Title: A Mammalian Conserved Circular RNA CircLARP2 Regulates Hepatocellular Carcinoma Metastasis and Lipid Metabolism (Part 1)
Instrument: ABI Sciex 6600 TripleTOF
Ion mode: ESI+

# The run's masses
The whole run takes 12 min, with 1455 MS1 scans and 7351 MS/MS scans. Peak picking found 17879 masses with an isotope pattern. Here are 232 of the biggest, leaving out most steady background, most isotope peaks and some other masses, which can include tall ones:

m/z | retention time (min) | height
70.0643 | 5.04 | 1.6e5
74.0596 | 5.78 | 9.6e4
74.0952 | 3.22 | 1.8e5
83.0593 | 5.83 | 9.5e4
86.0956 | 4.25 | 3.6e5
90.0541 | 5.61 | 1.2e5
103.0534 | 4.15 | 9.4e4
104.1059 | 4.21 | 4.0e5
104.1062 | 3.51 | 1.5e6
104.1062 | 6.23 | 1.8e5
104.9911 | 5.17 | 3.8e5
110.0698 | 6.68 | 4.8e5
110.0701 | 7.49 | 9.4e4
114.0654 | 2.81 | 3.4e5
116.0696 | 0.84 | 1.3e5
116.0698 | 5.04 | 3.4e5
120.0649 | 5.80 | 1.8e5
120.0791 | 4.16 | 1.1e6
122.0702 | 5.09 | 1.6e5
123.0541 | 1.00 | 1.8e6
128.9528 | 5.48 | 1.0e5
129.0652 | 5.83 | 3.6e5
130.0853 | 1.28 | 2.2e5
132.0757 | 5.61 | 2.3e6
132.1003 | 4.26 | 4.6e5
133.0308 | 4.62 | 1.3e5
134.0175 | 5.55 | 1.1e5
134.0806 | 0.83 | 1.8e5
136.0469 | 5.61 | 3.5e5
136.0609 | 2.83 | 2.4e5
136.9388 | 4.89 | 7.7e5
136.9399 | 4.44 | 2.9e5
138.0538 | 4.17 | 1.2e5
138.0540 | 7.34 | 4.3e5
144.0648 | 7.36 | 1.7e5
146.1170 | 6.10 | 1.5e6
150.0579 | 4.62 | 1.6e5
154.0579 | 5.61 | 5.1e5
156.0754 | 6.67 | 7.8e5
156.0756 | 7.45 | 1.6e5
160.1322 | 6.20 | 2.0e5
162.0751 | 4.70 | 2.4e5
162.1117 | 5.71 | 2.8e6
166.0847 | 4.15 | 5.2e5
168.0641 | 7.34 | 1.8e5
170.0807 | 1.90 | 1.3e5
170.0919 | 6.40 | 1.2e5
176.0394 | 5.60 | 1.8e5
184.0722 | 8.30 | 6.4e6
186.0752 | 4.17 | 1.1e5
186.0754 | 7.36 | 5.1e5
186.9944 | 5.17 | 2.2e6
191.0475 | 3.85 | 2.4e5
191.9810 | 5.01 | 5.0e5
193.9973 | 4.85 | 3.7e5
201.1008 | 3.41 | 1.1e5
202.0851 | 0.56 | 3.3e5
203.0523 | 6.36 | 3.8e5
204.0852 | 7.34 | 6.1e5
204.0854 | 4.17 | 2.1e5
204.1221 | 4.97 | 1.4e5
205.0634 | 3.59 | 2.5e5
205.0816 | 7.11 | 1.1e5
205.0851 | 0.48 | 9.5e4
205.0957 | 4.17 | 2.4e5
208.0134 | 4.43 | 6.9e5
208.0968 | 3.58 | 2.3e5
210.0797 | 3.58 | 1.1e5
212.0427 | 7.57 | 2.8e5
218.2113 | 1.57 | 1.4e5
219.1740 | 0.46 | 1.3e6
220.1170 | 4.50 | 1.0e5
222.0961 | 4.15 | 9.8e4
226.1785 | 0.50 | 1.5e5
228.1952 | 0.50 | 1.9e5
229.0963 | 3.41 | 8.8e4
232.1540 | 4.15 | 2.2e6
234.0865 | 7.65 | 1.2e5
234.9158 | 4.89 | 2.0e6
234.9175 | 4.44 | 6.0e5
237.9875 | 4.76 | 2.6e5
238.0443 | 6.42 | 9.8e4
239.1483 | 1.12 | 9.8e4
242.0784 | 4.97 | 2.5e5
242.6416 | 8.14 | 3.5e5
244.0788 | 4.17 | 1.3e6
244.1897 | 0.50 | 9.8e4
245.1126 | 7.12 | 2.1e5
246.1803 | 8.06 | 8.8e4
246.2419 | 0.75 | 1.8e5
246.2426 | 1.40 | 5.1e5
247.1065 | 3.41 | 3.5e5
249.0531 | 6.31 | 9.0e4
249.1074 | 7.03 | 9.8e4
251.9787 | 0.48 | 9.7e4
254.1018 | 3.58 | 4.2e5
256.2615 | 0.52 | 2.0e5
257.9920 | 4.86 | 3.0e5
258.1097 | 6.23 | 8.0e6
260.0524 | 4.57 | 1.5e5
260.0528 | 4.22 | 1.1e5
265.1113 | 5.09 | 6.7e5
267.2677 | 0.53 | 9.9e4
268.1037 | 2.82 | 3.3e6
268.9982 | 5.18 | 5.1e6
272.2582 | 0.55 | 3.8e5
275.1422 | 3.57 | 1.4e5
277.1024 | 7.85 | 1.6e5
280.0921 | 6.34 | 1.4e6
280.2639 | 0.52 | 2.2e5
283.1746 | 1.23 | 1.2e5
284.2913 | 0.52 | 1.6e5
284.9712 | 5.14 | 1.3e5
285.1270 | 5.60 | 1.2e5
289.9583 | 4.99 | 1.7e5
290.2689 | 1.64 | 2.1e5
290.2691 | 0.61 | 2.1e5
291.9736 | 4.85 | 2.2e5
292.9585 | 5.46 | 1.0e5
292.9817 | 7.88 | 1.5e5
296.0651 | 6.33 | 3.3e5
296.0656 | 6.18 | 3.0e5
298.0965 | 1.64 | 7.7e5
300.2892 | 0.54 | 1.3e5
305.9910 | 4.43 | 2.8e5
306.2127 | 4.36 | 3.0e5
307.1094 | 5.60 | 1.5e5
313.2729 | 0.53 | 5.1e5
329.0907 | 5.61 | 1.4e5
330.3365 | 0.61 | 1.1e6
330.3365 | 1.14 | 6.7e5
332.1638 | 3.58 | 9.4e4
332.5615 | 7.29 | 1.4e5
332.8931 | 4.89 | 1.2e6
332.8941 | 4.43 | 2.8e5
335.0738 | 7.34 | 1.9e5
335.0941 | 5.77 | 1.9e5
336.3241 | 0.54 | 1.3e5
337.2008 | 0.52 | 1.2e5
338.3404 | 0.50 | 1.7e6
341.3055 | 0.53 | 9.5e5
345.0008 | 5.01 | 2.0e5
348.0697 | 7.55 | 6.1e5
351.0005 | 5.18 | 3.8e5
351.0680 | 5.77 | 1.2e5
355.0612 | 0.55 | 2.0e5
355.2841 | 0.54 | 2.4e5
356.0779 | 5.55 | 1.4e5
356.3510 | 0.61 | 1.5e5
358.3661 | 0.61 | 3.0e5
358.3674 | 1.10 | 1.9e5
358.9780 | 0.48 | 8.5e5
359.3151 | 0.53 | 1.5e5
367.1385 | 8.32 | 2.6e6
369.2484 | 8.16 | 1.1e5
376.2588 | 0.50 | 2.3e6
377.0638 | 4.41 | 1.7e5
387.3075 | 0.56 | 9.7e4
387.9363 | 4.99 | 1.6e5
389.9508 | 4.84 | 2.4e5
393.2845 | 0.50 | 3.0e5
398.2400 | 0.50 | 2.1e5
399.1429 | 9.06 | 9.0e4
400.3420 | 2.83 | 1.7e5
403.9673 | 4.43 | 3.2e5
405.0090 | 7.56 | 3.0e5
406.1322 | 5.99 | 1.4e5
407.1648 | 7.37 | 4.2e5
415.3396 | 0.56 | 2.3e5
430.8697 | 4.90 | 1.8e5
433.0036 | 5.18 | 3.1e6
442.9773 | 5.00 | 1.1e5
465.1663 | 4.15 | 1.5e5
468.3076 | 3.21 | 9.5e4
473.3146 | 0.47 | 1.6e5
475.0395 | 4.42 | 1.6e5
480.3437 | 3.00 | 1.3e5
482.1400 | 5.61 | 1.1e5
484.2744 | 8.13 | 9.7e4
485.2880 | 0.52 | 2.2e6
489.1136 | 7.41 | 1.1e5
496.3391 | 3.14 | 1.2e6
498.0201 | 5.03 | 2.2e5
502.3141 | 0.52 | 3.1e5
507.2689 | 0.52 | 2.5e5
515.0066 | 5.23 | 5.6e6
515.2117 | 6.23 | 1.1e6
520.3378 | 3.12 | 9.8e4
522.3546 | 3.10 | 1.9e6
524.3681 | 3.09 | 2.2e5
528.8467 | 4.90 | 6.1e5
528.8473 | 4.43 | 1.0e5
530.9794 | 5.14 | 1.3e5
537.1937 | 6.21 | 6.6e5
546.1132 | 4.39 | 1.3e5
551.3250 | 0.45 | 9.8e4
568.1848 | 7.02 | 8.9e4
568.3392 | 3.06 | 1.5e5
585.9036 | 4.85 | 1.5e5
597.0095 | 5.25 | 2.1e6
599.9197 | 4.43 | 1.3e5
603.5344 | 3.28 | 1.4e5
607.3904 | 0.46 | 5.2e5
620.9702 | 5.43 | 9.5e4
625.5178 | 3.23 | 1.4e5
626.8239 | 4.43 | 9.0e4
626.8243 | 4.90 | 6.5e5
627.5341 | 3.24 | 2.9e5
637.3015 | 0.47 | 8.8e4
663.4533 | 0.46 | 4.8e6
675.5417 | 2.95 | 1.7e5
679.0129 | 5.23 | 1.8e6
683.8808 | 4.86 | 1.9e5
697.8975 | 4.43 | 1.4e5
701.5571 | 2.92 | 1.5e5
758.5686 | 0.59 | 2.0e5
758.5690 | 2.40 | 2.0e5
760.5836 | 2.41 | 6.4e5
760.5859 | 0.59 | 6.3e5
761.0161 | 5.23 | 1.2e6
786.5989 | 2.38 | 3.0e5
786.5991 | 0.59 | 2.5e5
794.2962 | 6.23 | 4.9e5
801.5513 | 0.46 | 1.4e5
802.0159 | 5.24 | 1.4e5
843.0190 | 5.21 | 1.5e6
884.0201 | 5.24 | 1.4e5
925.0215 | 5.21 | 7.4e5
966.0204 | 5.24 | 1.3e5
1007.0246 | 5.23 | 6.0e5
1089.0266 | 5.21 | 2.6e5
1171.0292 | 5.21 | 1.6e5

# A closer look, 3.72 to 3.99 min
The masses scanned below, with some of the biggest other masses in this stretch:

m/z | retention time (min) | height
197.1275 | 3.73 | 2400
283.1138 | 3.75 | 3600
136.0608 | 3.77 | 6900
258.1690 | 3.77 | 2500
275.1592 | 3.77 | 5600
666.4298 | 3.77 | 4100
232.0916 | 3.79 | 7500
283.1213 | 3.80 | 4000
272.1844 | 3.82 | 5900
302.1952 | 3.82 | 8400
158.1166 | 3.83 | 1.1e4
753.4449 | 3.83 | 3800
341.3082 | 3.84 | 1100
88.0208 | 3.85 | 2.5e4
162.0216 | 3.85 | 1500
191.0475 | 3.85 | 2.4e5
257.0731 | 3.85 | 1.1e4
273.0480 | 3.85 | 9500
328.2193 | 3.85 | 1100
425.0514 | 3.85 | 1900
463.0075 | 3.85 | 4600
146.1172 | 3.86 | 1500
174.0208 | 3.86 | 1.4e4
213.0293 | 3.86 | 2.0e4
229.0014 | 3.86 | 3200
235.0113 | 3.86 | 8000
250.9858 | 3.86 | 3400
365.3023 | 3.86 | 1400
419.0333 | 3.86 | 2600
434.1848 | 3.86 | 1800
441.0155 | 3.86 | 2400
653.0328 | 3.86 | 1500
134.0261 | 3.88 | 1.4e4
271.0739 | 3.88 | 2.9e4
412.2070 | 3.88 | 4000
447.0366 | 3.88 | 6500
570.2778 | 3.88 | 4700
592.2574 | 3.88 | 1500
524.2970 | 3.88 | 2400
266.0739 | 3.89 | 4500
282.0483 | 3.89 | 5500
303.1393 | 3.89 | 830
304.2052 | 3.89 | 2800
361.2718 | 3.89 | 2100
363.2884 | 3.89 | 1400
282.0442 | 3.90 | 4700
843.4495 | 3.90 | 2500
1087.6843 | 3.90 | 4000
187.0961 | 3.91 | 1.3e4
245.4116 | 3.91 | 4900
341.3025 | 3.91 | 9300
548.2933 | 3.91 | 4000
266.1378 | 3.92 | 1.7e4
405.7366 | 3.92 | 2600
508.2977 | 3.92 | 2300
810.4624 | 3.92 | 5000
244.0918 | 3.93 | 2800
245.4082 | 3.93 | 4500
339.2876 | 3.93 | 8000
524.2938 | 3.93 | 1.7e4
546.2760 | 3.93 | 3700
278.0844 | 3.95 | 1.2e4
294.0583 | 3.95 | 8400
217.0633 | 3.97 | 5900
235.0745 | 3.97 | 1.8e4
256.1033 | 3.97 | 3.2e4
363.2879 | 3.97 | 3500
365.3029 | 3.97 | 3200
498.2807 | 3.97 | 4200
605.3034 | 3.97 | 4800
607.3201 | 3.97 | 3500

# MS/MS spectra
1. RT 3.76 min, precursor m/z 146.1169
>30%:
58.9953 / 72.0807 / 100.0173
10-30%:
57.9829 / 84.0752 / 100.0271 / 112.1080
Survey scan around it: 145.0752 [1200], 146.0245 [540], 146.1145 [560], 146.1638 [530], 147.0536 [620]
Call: Ion formula probably C7H16NO2+. Some main peaks are unassigned, so the spectrum may be mixed. The spectrum may be mixed.

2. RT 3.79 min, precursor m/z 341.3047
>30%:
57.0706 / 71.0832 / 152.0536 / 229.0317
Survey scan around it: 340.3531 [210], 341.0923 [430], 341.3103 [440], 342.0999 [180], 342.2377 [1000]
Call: The ion is C21H41O3+.

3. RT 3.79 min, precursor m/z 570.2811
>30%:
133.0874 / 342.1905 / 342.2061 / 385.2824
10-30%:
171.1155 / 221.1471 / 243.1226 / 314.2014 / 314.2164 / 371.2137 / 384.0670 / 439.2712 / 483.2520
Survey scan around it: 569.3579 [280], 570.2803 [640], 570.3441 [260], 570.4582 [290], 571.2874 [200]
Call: Tentatively the lipid LPS 22:6 (C28H44NO9P, [M+H]+). A better scan would help confirm this. Estimated probability 0.69. The spectrum may be mixed.

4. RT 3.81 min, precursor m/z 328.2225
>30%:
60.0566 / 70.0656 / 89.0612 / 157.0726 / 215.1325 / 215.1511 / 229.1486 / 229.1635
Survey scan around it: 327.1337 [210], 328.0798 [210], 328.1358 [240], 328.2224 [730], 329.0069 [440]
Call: Ion formula probably C16H30N3O4+. Estimated probability 0.52.
Candidates for C16H29N3O4 [M+H]+, with the chance of each:
- CCC(C)C(NC(=O)C1CCCN1C(=O)C(N)C(C)C)C(=O)O, p=17%
- Diprotin B, CC(C)CC(NC(=O)C1CCCN1C(=O)C(N)C(C)C)C(=O)O, p=6%
- Ile-Pro-Val, CCC(C)C(N)C(=O)N1CCCC1C(=O)NC(C(=O)O)C(C)C, p=5%
- Leu-Pro-Val, CC(C)CC(N)C(=O)N1CCCC1C(=O)NC(C(=O)O)C(C)C, p=3%
- something else, p=69%

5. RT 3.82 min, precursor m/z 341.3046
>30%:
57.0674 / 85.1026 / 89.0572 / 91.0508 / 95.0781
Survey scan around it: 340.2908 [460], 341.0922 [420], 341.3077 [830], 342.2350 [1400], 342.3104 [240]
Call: Ion formula probably C21H41O3+. The spectrum may be mixed.

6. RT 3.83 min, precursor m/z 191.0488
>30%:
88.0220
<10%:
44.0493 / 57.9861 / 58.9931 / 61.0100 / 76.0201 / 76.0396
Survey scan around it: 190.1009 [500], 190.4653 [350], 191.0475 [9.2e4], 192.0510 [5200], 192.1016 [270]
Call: C6H11N2O3S+; most likely C6H10N2O3S as [M+H]+. No structure assigned. Estimated probability 0.99.
Candidates for C6H10N2O3S [M+H]+, with the chance of each:
- 2-[[(4R)-1,3-thiazolidine-4-carbonyl]amino]acetic acid, O=C(O)CNC(=O)C1CSCN1 (in silico), p=19%
- something else, p=81%

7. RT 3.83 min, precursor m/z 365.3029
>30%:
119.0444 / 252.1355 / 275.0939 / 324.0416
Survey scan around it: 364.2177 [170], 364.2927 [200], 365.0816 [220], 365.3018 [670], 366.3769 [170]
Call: Ion formula probably C23H41O3+. A better scan would help confirm this. Some main peaks are unassigned, so the spectrum may be mixed.

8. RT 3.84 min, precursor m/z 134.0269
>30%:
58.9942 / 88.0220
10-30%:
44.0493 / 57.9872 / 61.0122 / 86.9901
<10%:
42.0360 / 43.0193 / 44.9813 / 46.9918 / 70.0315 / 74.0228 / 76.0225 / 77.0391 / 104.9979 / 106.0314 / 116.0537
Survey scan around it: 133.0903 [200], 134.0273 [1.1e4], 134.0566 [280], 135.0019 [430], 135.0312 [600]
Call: Level 2: Thiazolidine-4-carboxylic acid | C4H7NO2S | [M+H]+ | O=C(O)C1CSCN1

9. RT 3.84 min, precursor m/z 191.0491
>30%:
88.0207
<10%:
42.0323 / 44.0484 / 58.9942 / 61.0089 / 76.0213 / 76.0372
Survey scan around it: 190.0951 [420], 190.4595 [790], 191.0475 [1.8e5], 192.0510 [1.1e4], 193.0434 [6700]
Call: C6H11N2O3S+; most likely C6H10N2O3S as [M+H]+. No structure assigned. Estimated probability 0.99.
Candidates for C6H10N2O3S [M+H]+, with the chance of each:
- 2-[[(4R)-1,3-thiazolidine-4-carbonyl]amino]acetic acid, O=C(O)CNC(=O)C1CSCN1 (in silico), p=19%
- something else, p=81%

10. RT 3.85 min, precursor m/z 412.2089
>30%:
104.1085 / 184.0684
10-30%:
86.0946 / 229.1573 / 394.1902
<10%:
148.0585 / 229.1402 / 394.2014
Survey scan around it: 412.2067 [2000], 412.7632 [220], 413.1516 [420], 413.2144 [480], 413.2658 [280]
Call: The ion is C17H35NO8P+. A better scan would help confirm this. Some main peaks are unassigned, so the spectrum may be mixed.

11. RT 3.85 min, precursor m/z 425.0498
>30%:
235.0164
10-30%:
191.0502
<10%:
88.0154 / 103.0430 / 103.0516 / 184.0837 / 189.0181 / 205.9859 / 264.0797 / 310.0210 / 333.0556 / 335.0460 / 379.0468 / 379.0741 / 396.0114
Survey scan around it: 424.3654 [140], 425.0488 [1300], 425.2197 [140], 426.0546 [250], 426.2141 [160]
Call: Candidate ion formulas, none certain: C13H19N2O10P2+ 0.13. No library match.

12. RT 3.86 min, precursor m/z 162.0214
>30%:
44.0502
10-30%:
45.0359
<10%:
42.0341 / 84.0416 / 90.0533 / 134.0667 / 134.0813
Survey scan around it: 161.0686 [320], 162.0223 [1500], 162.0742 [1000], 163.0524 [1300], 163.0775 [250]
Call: By mass alone: 90.0533 C3H8NO2+, 44.0502 C2H6N+, 42.0341 C2H4N+. Candidate ion formulas, none certain: C5H8NO3S+ 0.74. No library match.

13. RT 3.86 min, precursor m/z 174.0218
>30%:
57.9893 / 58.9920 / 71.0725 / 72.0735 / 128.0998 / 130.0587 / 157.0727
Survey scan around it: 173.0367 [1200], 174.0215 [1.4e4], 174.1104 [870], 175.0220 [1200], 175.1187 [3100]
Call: The ion is C6H8NO3S+. This ion alone may not settle the call. Some main peaks are unassigned, so the spectrum may be mixed.

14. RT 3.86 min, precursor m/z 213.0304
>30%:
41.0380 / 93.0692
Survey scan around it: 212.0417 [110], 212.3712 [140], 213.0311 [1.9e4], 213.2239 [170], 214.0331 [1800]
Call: Elutes with scan 6, and the two masses fit one molecule, C6H10N2O3S, as [M+H]+ there and [M+Na]+ here. The ion is then C6H10N2NaO3S+.

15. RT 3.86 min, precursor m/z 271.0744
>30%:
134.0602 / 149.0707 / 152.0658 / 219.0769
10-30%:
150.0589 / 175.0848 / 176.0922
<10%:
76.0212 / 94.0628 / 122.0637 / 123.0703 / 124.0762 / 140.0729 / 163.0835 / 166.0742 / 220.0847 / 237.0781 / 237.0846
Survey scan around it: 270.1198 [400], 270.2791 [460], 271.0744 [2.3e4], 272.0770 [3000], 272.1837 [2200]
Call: [M+H]+ of C11H14N2O4S; best candidate, uncertain: Cc1ncc(CO)c(C2NC(C(=O)O)CS2)c1O. Estimated probability 0.55.
Candidates for C11H14N2O4S [M+H]+, with the chance of each:
- Cc1ncc(CO)c(C2NC(C(=O)O)CS2)c1O, p=55%
- Cc1ncc(CO)c(C=NC(CS)C(=O)O)c1O (in silico), p=7%
- something else, p=38%

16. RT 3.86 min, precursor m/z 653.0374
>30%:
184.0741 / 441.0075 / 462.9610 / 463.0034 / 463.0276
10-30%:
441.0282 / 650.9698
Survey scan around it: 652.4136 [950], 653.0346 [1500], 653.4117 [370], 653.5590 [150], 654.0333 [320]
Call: Candidate ion formulas, none certain: C27H18NaO18+ 0.19. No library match. The spectrum may be mixed.

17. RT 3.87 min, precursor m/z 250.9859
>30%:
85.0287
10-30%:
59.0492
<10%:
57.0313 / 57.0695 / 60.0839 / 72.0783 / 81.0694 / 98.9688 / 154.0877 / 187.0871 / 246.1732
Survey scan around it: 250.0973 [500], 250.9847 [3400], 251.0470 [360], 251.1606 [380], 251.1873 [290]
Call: By mass alone: 85.0287 C4H5O2+. No confident formula. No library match. The spectrum may be mixed.

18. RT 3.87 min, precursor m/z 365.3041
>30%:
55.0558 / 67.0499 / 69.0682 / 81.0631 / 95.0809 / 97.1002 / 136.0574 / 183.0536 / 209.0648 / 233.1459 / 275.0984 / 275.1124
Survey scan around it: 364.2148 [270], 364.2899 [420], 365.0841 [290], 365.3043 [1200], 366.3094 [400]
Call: Ion formula probably C23H41O3+. A better scan would help confirm this. Some main peaks are unassigned, so the spectrum may be mixed.

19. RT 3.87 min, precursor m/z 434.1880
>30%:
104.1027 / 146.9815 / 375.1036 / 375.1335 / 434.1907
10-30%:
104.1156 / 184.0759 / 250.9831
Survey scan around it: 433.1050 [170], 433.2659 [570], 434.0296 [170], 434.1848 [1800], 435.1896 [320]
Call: Ion formula probably C17H34NNaO8P+. This ion alone may not settle the call.

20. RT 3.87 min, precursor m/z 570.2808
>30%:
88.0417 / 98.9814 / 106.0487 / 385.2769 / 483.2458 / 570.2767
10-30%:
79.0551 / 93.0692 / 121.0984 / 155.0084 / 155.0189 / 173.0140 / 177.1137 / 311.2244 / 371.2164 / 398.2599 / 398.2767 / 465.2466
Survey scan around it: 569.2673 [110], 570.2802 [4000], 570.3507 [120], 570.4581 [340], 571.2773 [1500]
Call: Ion formula probably C28H45NO9P+.

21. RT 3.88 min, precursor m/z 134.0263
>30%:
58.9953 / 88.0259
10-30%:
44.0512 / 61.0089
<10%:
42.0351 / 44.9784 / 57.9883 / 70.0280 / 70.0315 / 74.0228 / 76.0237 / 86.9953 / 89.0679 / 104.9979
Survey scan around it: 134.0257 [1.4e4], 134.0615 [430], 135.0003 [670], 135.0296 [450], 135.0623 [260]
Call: Level 2: Thiazolidine-4-carboxylic acid | C4H7NO2S | [M+H]+ | O=C(O)C1CSCN1

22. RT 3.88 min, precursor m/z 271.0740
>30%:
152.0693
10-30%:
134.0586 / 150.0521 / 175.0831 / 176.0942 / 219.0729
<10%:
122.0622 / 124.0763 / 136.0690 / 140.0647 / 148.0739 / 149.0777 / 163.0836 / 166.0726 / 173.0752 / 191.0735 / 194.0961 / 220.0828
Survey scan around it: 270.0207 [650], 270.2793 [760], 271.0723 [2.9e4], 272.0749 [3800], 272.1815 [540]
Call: [M+H]+ of C11H14N2O4S; best candidate, uncertain: Cc1ncc(CO)c(C2NC(C(=O)O)CS2)c1O. Estimated probability 0.54.
Candidates for C11H14N2O4S [M+H]+, with the chance of each:
- Cc1ncc(CO)c(C2NC(C(=O)O)CS2)c1O, p=54%
- Cc1ncc(CO)c(C=NC(CS)C(=O)O)c1O (in silico), p=7%
- something else, p=39%

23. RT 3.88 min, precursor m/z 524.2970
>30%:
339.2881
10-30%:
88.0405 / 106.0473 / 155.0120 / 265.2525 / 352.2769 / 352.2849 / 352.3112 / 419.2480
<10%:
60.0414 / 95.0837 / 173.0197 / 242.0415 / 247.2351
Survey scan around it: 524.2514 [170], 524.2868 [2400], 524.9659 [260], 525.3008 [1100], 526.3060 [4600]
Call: C24H46NO9P, [M+H]+: LPS 18:1 or an isomer (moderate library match).

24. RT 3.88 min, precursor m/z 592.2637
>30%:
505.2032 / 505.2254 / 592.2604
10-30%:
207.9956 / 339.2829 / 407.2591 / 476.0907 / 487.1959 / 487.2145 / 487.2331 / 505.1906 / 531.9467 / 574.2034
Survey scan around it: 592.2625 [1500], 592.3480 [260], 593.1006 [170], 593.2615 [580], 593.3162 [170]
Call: Appears at about the same time as scan 3, and the two masses fit one molecule, C28H44NO9P, as [M+H]+ there and [M+Na]+ here. The ion is then C28H44NNaO9P+.

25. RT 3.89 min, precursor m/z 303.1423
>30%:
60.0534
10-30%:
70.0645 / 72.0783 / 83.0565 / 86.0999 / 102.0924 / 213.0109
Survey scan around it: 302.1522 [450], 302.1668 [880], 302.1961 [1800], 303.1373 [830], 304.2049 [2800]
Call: By mass alone: 102.0924 C5H12NO+, 70.0645 C4H8N+. No confident formula. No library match.

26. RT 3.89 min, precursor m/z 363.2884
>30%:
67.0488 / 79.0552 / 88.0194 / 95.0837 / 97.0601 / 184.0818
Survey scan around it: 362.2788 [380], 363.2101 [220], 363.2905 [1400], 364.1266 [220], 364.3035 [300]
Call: Ion formula probably C23H39O3+. A better scan would help confirm this. Some main peaks are unassigned, so the spectrum may be mixed.

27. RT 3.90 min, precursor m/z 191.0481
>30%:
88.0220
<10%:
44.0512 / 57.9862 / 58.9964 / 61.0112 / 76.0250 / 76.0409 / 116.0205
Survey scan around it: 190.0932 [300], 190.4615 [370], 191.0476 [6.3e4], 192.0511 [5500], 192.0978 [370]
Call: C6H11N2O3S+; most likely C6H10N2O3S as [M+H]+. No structure assigned. Estimated probability 0.98.
Candidates for C6H10N2O3S [M+H]+, with the chance of each:
- 2-[[(4R)-1,3-thiazolidine-4-carbonyl]amino]acetic acid, O=C(O)CNC(=O)C1CSCN1 (in silico), p=22%
- something else, p=78%

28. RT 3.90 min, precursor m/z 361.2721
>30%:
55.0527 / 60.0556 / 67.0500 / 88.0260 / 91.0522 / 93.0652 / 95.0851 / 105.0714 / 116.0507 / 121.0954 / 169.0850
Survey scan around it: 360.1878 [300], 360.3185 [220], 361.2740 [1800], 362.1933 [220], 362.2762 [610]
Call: The ion is C21H38NaO3+. This ion alone may not settle the call. Some main peaks are unassigned, so the spectrum may be mixed.

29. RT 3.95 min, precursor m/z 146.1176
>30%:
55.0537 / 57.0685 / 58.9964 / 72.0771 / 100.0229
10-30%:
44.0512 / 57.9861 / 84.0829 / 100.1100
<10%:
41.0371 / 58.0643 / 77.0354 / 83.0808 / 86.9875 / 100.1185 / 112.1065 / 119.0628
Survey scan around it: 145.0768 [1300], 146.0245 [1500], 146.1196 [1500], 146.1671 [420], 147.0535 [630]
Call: Neutral losses: C3H9NO2 to 55.0537. The ion is C7H16NO2+. A better scan would help confirm this. Some main peaks are unassigned, so the spectrum may be mixed. The spectrum may be mixed.

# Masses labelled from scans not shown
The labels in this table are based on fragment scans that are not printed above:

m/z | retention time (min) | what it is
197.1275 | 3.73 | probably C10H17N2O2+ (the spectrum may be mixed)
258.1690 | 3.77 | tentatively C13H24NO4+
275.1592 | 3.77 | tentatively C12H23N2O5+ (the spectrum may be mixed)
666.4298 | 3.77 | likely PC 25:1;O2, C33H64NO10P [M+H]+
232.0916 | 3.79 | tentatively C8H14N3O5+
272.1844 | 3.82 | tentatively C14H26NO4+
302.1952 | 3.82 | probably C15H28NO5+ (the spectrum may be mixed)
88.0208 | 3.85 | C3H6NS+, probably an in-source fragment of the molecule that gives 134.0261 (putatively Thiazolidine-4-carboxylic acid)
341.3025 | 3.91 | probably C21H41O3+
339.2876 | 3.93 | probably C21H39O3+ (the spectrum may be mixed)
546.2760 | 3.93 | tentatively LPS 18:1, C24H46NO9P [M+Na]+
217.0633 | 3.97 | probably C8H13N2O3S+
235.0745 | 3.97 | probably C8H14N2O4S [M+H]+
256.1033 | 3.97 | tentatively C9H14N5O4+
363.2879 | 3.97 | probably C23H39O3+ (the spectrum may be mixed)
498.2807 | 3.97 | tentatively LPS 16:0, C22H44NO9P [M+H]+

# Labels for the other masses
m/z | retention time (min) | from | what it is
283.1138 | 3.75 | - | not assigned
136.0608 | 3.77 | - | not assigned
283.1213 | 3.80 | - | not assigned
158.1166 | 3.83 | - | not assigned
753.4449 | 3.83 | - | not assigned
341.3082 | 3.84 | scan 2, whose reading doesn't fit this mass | not assigned
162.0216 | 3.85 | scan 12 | not assigned
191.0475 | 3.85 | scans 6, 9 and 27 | probably C6H10N2O3S [M+H]+
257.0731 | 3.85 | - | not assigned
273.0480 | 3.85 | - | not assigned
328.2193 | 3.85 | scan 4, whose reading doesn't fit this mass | not assigned
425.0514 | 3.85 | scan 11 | not assigned
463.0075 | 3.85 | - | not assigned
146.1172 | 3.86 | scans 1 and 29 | tentatively C7H16NO2+ (the spectrum may be mixed)
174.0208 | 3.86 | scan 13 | probably C6H8NO3S+ (the spectrum may be mixed)
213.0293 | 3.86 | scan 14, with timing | probably [M+Na]+ of the molecule that gives 191.0475 (C6H10N2O3S)
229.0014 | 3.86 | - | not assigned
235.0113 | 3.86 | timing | probably [M+2Na-H]+ of the molecule that gives 191.0475 (C6H10N2O3S)
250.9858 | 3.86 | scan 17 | not assigned
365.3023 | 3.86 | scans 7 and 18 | tentatively C23H41O3+ (the spectrum may be mixed)
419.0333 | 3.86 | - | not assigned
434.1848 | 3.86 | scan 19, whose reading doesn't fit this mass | not assigned
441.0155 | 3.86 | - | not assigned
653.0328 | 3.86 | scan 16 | not assigned
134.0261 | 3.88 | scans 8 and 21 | putatively Thiazolidine-4-carboxylic acid, C4H7NO2S [M+H]+
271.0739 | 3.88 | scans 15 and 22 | tentatively Cc1ncc(CO)c(C2NC(C(=O)O)CS2)c1O, C11H14N2O4S [M+H]+
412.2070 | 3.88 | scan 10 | probably C17H35NO8P+ (the spectrum may be mixed)
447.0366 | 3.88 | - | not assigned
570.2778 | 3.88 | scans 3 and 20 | tentatively LPS 22:6, C28H44NO9P [M+H]+ (the spectrum may be mixed)
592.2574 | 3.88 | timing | probably [M+Na]+ of the molecule that gives 570.2778 (tentatively LPS 22:6)
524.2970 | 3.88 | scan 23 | tentatively LPS 18:1 or an isomer, C24H46NO9P [M+H]+
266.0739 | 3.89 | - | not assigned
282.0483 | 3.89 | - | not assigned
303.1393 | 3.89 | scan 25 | not assigned
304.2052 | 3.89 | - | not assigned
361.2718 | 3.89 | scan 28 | probably C21H38NaO3+ (the spectrum may be mixed)
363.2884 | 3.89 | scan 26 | tentatively C23H39O3+ (the spectrum may be mixed)
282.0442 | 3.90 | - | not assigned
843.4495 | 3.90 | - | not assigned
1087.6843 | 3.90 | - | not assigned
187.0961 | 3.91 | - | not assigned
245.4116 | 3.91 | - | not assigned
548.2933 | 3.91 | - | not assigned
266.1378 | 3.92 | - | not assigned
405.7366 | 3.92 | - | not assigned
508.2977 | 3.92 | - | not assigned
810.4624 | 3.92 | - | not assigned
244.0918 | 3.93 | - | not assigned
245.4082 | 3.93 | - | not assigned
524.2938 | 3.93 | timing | probably [M+H]+ of the molecule that gives 546.2760 (tentatively LPS 18:1)
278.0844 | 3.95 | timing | probably [M+Na]+ of the molecule that gives 256.1033 (tentatively C9H13N5O4)
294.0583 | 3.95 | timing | probably [M+K]+ of the molecule that gives 256.1033 (tentatively C9H13N5O4)
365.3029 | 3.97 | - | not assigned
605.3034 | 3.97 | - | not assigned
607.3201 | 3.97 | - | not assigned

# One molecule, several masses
- At 3.85 min, 3 masses probably come from one molecule, C6H10N2O3S: 191.0475 [M+H]+, 213.0293 [M+Na]+ and 235.0113 [M+2Na-H]+.
- At 3.88 min, 2 masses probably come from one molecule, putatively Thiazolidine-4-carboxylic acid (C4H7NO2S): 134.0261 [M+H]+ and 88.0208 fragment.
- At 3.88 min, 2 masses probably come from one molecule, tentatively LPS 22:6 (C28H44NO9P): 570.2778 [M+H]+ and 592.2574 [M+Na]+.
- At 3.93 min, 2 masses probably come from one molecule, tentatively LPS 18:1 (C24H46NO9P): 546.2760 [M+Na]+ and 524.2938 [M+H]+.
- At 3.97 min, 3 masses probably come from one molecule, C9H13N5O4: 256.1033 [M+H]+, 278.0844 [M+Na]+ and 294.0583 [M+K]+.